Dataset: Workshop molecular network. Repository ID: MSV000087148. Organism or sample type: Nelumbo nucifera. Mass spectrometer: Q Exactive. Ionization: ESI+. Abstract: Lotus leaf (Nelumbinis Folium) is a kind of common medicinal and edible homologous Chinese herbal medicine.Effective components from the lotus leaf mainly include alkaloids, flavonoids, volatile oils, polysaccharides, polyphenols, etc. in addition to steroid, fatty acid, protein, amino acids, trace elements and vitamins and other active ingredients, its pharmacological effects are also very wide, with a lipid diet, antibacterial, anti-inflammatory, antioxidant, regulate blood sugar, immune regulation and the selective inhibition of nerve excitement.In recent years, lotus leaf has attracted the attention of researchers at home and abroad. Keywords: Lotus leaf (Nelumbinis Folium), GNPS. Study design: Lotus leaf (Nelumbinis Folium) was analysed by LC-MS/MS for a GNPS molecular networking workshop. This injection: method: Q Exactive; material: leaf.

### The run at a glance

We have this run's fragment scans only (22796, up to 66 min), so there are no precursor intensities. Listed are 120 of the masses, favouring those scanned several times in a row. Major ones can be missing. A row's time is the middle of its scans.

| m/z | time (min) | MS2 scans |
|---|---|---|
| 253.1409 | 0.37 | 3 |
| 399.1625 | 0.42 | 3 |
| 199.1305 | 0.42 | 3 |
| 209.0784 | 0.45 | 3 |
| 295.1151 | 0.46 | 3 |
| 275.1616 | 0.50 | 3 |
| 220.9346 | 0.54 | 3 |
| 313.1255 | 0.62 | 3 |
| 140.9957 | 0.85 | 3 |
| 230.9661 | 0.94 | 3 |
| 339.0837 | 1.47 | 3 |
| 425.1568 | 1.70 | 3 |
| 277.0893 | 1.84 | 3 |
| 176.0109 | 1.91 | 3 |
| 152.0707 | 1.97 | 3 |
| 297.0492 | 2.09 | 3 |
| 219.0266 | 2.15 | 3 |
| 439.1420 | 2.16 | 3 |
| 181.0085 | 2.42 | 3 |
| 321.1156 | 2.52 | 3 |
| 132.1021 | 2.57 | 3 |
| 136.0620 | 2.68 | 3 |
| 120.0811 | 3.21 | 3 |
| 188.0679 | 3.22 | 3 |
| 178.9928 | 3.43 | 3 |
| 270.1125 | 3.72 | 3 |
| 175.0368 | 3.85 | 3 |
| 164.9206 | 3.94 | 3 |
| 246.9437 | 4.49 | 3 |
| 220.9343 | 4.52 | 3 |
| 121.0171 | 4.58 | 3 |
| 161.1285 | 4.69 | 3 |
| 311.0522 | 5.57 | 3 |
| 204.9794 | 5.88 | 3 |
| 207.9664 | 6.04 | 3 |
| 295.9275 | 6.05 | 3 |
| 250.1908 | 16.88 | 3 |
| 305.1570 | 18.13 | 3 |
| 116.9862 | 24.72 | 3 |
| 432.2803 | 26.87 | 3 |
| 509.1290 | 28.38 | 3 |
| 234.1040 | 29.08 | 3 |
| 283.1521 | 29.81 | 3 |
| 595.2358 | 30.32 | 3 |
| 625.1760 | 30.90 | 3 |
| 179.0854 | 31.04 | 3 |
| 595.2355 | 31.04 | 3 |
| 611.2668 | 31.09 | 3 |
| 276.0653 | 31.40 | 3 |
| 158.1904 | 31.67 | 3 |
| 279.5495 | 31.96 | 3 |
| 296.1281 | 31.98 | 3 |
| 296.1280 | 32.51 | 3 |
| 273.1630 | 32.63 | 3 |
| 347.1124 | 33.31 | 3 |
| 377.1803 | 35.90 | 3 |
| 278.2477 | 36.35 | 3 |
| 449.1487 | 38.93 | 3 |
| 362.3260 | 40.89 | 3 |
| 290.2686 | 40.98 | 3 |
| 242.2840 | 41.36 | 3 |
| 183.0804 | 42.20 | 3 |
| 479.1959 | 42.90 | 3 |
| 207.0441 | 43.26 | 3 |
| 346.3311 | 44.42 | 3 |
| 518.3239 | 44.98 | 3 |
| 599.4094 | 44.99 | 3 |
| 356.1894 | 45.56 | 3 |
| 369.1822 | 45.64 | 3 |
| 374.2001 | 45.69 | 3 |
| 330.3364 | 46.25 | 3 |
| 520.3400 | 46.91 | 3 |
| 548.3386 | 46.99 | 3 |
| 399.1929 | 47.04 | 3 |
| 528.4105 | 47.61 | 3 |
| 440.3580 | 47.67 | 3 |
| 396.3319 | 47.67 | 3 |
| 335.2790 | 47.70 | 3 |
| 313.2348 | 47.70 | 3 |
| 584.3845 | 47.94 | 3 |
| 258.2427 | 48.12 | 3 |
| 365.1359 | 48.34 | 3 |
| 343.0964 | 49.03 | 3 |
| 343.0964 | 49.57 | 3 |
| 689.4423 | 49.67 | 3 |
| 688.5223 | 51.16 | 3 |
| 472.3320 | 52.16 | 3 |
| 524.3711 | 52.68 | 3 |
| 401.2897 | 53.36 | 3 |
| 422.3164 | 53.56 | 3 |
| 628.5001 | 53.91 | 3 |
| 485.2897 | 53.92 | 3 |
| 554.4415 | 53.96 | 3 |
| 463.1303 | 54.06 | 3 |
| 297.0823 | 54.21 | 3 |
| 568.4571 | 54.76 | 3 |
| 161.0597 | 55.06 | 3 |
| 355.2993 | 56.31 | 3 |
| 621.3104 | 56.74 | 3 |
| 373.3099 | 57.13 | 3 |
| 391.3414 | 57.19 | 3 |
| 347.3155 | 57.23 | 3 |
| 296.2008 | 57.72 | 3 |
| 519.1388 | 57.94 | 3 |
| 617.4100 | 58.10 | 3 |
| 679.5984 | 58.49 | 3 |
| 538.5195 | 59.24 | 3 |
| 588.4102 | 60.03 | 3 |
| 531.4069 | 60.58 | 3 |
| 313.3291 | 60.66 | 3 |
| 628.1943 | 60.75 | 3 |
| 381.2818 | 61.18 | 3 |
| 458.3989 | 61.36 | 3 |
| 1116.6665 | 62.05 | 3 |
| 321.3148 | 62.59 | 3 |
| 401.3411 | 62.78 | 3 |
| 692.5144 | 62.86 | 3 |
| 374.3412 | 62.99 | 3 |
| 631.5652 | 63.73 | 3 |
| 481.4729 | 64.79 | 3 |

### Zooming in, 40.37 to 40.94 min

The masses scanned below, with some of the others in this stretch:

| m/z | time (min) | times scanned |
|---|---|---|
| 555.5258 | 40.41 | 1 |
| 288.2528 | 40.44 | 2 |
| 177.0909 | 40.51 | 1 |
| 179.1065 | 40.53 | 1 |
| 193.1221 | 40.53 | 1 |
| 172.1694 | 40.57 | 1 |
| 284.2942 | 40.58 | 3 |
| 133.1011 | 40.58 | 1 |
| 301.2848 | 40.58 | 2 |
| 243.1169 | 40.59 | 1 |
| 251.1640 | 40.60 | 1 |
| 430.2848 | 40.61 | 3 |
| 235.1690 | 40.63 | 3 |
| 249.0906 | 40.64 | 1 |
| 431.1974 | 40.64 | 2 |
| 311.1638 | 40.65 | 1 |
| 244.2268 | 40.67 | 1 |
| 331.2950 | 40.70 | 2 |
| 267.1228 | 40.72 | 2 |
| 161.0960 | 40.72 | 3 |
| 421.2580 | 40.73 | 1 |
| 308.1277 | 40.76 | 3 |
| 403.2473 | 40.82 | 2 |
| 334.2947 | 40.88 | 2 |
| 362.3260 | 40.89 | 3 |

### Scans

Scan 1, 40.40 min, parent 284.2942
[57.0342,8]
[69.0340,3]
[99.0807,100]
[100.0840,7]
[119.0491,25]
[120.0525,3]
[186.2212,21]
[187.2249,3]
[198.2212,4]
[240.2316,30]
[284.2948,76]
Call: Ion C18H38NO+, likely [M+H]+ of C18H37NO; structure open.
Fragment ions:
- 284.2948 C18H38NO+ (precursor)
- 240.2316 C15H30NO+ (loss of C3H8)
- 198.2212 C13H28N+ (loss of C5H10O)
- 186.2212 C12H28N+ (loss of C6H10O)
- 99.0807 C6H11O+ (loss of C12H27N)
- 57.0342 C3H5O+

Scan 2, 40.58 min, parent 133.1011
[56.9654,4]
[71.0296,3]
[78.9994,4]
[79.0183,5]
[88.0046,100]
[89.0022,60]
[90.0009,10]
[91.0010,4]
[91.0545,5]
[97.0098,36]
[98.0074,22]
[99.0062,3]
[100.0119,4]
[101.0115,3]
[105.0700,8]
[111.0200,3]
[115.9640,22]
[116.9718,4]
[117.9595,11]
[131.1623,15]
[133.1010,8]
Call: Best ion formula, uncertain: C10H13+. The call may need more than this one scan. Some main peaks are unassigned, so the spectrum may be mixed.

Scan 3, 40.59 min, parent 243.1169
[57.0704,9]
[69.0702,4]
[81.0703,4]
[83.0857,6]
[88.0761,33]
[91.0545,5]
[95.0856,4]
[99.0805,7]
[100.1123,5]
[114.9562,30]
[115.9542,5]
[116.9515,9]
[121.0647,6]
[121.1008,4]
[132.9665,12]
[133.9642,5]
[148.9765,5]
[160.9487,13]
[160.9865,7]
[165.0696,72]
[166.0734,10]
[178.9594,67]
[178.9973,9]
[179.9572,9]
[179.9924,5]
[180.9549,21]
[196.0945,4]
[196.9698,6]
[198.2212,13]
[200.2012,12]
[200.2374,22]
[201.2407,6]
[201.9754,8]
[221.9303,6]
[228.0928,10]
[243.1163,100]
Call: Best ion formula, uncertain: C19H15+. The call may need more than this one scan. Some main peaks are unassigned, so the spectrum may be mixed.

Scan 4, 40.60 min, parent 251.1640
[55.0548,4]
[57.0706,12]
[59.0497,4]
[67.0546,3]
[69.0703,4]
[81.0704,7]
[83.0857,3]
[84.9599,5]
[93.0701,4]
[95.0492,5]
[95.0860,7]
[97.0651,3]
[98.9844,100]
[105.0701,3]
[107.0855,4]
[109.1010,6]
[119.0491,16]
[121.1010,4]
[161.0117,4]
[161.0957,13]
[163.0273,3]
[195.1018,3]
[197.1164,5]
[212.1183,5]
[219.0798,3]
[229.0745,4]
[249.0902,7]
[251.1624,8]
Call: Ion C15H23O3+, likely [M+H]+ of C15H22O3; structure open. Some main peaks are unassigned, so the spectrum may be mixed.

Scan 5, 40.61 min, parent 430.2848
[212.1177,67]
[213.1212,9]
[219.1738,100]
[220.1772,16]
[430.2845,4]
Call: Best ion formula, uncertain: C28H36N3O+.
Candidates for C28H35N3O [M+H]+, with the chance of each:
- CC(C)(C)c1cc(CNC(=Nc2ccccc2)Nc2ccccc2)cc(C(C)(C)C)c1O (in silico) 0.13
- other 0.87
Fragment ions:
- 430.2845 C28H36N3O+ (precursor)
- 219.1738 C15H23O+
- 212.1177 C13H14N3+

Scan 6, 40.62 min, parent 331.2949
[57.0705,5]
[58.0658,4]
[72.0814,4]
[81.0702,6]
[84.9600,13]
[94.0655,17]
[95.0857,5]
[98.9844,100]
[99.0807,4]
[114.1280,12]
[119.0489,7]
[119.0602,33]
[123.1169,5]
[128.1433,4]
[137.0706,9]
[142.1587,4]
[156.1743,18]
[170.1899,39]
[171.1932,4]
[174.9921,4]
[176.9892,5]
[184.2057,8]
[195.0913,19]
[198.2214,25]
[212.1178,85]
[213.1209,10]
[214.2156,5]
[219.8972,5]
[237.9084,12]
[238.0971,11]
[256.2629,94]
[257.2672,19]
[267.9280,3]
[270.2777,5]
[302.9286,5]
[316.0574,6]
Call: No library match. Formula: undetermined. Neutral losses: C2H5NO2 to 256.2629. Fragments with one fitting formula: 156.1743 C10H22N+, 119.0602 C7H7N2+, 119.0489 C8H7O+, 114.1280 C7H16N+, 94.0655 C6H8N+, 81.0702 C6H9+.

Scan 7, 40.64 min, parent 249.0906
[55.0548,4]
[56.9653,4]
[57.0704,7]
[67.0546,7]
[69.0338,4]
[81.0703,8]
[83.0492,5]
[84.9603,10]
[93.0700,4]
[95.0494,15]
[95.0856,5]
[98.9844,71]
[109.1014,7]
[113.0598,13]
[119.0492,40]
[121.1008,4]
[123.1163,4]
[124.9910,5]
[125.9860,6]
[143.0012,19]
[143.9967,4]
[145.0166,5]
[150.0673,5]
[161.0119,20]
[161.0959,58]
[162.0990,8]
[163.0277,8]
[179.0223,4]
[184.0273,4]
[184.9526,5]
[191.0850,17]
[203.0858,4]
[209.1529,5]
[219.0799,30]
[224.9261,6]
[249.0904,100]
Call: Best ion formula, uncertain: C17H13O2+. The call may need more than this one scan.

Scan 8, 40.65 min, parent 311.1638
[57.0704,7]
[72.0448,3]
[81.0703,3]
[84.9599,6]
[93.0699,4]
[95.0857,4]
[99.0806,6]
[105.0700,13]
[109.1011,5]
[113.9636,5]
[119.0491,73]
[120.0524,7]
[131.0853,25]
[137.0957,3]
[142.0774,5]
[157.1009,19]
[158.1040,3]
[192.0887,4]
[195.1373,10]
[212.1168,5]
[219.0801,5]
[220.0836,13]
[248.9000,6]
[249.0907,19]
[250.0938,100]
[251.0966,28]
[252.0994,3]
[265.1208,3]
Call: Best ion formula, uncertain: C20H23O3+.
Fragment ions:
- 249.0907 C17H13O2+
- 195.1373 C12H19O2+ (loss of C8H4O)
- 157.1009 C12H13+ (loss of C8H10O3)
- 131.0853 C10H11+ (loss of C10H12O3)
- 119.0491 C8H7O+ (loss of C12H16O2)
- 109.1011 C8H13+
- 105.0700 C8H9+
- 99.0806 C6H11O+
- 95.0857 C7H11+
- 93.0699 C7H9+
- 57.0704 C4H9+

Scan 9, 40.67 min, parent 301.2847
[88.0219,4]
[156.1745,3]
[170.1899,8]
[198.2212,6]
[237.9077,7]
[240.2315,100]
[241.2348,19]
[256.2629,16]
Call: Ion C17H37N2O2+, likely [M+H]+ of C17H36N2O2; structure open.
Fragment ions:
- 256.2629 C16H34NO+ (loss of CH3NO)
- 240.2315 C15H30NO+ (loss of C2H7NO)
- 198.2212 C13H28N+ (loss of C4H9NO2)
- 170.1899 C11H24N+ (loss of C6H13NO2)

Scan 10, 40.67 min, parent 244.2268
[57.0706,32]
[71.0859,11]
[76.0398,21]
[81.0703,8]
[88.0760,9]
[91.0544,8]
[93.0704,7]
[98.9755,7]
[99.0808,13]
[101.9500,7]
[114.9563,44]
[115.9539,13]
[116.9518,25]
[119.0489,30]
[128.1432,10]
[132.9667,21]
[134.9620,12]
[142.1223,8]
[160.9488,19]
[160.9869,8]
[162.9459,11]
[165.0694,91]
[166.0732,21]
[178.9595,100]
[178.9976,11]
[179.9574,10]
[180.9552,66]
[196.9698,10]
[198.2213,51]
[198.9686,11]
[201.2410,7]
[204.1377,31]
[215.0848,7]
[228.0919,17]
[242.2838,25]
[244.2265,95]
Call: Ion C14H30NO2+, likely [M+H]+ of C14H29NO2; structure open. Some main peaks are unassigned, so the spectrum may be mixed.

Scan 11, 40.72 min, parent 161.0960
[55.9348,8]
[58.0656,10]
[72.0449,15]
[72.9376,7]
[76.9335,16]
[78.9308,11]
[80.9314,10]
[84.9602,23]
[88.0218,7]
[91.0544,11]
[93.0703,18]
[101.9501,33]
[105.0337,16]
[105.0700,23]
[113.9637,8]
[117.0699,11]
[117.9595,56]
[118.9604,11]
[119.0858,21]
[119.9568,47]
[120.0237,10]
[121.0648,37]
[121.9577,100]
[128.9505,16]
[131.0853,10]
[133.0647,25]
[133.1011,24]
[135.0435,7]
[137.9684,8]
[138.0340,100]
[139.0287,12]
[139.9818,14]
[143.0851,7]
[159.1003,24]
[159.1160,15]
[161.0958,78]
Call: Best ion formula, uncertain: C11H13O+. The call may need more than this one scan. Some main peaks are unassigned, so the spectrum may be mixed.

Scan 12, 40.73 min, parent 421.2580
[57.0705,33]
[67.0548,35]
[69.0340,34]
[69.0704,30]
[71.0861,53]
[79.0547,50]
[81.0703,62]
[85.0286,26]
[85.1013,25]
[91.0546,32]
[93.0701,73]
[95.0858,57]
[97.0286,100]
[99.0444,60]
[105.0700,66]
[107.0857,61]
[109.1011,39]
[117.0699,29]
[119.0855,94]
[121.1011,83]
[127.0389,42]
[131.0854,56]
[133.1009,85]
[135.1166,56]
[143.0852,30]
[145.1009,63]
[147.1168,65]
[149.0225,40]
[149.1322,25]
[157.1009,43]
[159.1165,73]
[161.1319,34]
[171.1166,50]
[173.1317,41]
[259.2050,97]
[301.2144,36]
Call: The ion is C24H37O6+.
Fragment ions:
- 259.2050 C18H27O+ (loss of C6H10O5)
- 173.1317 C13H17+
- 171.1166 C13H15+
- 161.1319 C12H17+
- 159.1165 C12H15+
- 157.1009 C12H13+
- 149.1322 C11H17+
- 149.0225 C8H5O3+
- 147.1168 C11H15+
- 145.1009 C11H13+
- 143.0852 C11H11+
- 135.1166 C10H15+
- 133.1009 C10H13+
- 131.0854 C10H11+
- 127.0389 C6H7O3+
- 121.1011 C9H13+
- 119.0855 C9H11+
- 117.0699 C9H9+
- 109.1011 C8H13+
- 107.0857 C8H11+
- 105.0700 C8H9+
- 99.0444 C5H7O2+
- 97.0286 C5H5O2+
- 95.0858 C7H11+
- 93.0701 C7H9+
- 91.0546 C7H7+
- 85.1013 C6H13+
- 85.0286 C4H5O2+
- 81.0703 C6H9+
- 79.0547 C6H7+
- 71.0861 C5H11+
- 69.0704 C5H9+
- 69.0340 C4H5O+
- 67.0548 C5H7+
- 57.0705 C4H9+

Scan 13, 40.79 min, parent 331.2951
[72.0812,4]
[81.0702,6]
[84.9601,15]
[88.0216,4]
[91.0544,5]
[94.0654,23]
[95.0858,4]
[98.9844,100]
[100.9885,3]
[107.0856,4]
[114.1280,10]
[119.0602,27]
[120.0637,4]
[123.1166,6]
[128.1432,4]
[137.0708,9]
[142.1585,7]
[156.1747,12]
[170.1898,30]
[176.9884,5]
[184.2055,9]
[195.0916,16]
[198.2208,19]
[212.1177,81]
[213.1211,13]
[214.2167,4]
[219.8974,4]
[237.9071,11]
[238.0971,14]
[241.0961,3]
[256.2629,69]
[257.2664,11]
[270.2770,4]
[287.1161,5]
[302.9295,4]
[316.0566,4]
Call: Best ion formula, uncertain: C18H39N2O3+. This ion alone may not settle the call. Some main peaks are unassigned, so the spectrum may be mixed.

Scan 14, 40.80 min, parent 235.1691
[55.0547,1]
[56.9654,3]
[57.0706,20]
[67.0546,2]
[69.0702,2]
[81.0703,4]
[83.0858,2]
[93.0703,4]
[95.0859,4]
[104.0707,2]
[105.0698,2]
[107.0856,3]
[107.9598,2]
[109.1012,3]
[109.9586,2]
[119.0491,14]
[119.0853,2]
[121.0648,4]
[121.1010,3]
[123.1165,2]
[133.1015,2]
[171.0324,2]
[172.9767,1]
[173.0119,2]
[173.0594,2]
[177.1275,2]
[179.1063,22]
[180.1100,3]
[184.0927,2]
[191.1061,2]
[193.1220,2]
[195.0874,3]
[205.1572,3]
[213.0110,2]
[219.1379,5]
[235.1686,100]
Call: Ion C15H23O2+, likely [M+H]+ of C15H22O2; structure open.
Candidates for C15H22O2 [M+H]+, with the chance of each:
- Petasol, C=C(C)C1CC2(C)C(=CC1=O)CCC(O)C2C 0.31
- other 0.69
Fragment ions:
- 235.1686 C15H23O2+ (precursor)
- 219.1379 C14H19O2+ (loss of CH4)
- 193.1220 C12H17O2+ (loss of C3H6)
- 191.1061 C12H15O2+ (loss of C3H8)
- 179.1063 C11H15O2+ (loss of C4H8)
- 177.1275 C12H17O+ (loss of C3H6O)
- 133.1015 C10H13+ (loss of C5H10O2)
- 123.1165 C9H15+ (loss of C6H8O2)
- 121.1010 C9H13+ (loss of C6H10O2)
- 121.0648 C8H9O+ (loss of C7H14O)
- 119.0853 C9H11+ (loss of C6H12O2)
- 119.0491 C8H7O+ (loss of C7H16O)
- 109.1012 C8H13+ (loss of C7H10O2)
- 107.0856 C8H11+ (loss of C7H12O2)
- 105.0698 C8H9+ (loss of C7H14O2)
- 95.0859 C7H11+ (loss of C8H12O2)
- 93.0703 C7H9+ (loss of C8H14O2)
- 83.0858 C6H11+ (loss of C9H12O2)
- 81.0703 C6H9+ (loss of C9H14O2)
- 69.0702 C5H9+ (loss of C10H14O2)
- 67.0546 C5H7+ (loss of C10H16O2)
- 57.0706 C4H9+ (loss of C11H14O2)
- 55.0547 C4H7+ (loss of C11H16O2)

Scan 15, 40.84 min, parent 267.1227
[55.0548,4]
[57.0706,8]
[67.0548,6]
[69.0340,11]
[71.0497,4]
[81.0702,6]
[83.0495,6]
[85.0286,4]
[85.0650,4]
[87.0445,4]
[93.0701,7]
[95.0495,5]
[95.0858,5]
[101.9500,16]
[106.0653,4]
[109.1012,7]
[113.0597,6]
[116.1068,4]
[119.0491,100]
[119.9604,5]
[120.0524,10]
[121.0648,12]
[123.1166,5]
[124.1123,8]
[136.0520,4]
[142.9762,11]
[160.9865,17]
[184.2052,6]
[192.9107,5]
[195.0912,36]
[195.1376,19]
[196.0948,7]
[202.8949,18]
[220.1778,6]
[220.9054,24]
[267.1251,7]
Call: Ion C14H19O5+, likely [M+H]+ of C14H18O5; structure open. Class: Benzene and substituted derivatives.
Fragment ions:
- 267.1251 C14H19O5+ (precursor)
- 195.1376 C12H19O2+ (loss of C2O3)
- 123.1166 C9H15+ (loss of C5H4O5)
- 121.0648 C8H9O+ (loss of C6H10O4)
- 119.0491 C8H7O+ (loss of C6H12O4)
- 113.0597 C6H9O2+ (loss of C8H10O3)
- 109.1012 C8H13+ (loss of C6H6O5)
- 95.0858 C7H11+ (loss of C7H8O5)
- 95.0495 C6H7O+ (loss of C8H12O4)
- 93.0701 C7H9+ (loss of C7H10O5)
- 87.0445 C4H7O2+ (loss of C10H12O3)
- 83.0495 C5H7O+ (loss of C9H12O4)
- 81.0702 C6H9+ (loss of C8H10O5)
- 71.0497 C4H7O+ (loss of C10H12O4)
- 69.0340 C4H5O+ (loss of C10H14O4)
- 67.0548 C5H7+
- 57.0706 C4H9+
- 55.0548 C4H7+

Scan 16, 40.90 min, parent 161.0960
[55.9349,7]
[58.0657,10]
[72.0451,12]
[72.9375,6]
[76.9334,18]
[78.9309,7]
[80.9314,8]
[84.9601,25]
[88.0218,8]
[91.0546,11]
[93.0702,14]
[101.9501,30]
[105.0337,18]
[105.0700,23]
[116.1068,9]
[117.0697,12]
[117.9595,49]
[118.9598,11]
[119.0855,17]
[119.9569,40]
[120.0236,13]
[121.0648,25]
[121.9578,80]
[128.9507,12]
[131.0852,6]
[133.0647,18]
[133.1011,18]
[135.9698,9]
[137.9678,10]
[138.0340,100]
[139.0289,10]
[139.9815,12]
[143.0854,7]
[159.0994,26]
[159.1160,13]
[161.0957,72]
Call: Best ion formula, uncertain: C11H13O+. May be an in-source fragment. Some main peaks are unassigned, so the spectrum may be mixed.

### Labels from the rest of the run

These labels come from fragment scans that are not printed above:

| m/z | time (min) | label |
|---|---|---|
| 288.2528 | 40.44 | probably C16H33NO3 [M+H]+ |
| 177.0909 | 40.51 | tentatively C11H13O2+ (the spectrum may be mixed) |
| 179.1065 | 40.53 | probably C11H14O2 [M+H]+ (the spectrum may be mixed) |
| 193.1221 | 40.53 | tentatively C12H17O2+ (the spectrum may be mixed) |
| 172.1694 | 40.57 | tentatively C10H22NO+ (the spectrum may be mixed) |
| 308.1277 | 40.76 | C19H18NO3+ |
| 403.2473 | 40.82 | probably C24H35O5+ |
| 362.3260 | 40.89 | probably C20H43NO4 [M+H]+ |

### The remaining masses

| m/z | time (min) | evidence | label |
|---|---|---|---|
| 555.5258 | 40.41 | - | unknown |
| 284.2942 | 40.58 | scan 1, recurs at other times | probably C18H37NO [M+H]+ (perhaps background, or a peak's tail) |
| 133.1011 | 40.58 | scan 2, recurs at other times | tentatively C10H13+ (the spectrum may be mixed) (perhaps background, or a peak's tail) |
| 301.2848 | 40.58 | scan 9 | probably C17H36N2O2 [M+H]+ |
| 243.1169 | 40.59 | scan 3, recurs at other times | tentatively C19H15+ (the spectrum may be mixed) (perhaps background, or a peak's tail) |
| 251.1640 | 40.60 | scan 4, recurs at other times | probably C15H22O3 [M+H]+ (the spectrum may be mixed) (perhaps background, or a peak's tail) |
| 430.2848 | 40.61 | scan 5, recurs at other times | tentatively C28H36N3O+ (perhaps background, or a peak's tail) |
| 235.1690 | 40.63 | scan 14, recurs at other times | probably C15H22O2 [M+H]+ (perhaps background, or a peak's tail) |
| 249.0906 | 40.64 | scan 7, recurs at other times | tentatively C17H13O2+ (perhaps background, or a peak's tail) |
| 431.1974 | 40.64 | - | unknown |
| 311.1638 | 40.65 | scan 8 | tentatively C20H23O3+ |
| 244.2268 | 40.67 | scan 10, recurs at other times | probably C14H29NO2 [M+H]+ (the spectrum may be mixed) (perhaps background, or a peak's tail) |
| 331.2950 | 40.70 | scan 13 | tentatively C18H39N2O3+ (the spectrum may be mixed) |
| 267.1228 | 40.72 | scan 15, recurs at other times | probably C14H18O5 [M+H]+ (perhaps background, or a peak's tail) |
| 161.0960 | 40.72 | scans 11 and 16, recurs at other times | tentatively C11H13O+ (the spectrum may be mixed) (perhaps background, or a peak's tail) |
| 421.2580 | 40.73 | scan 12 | C24H37O6+ |
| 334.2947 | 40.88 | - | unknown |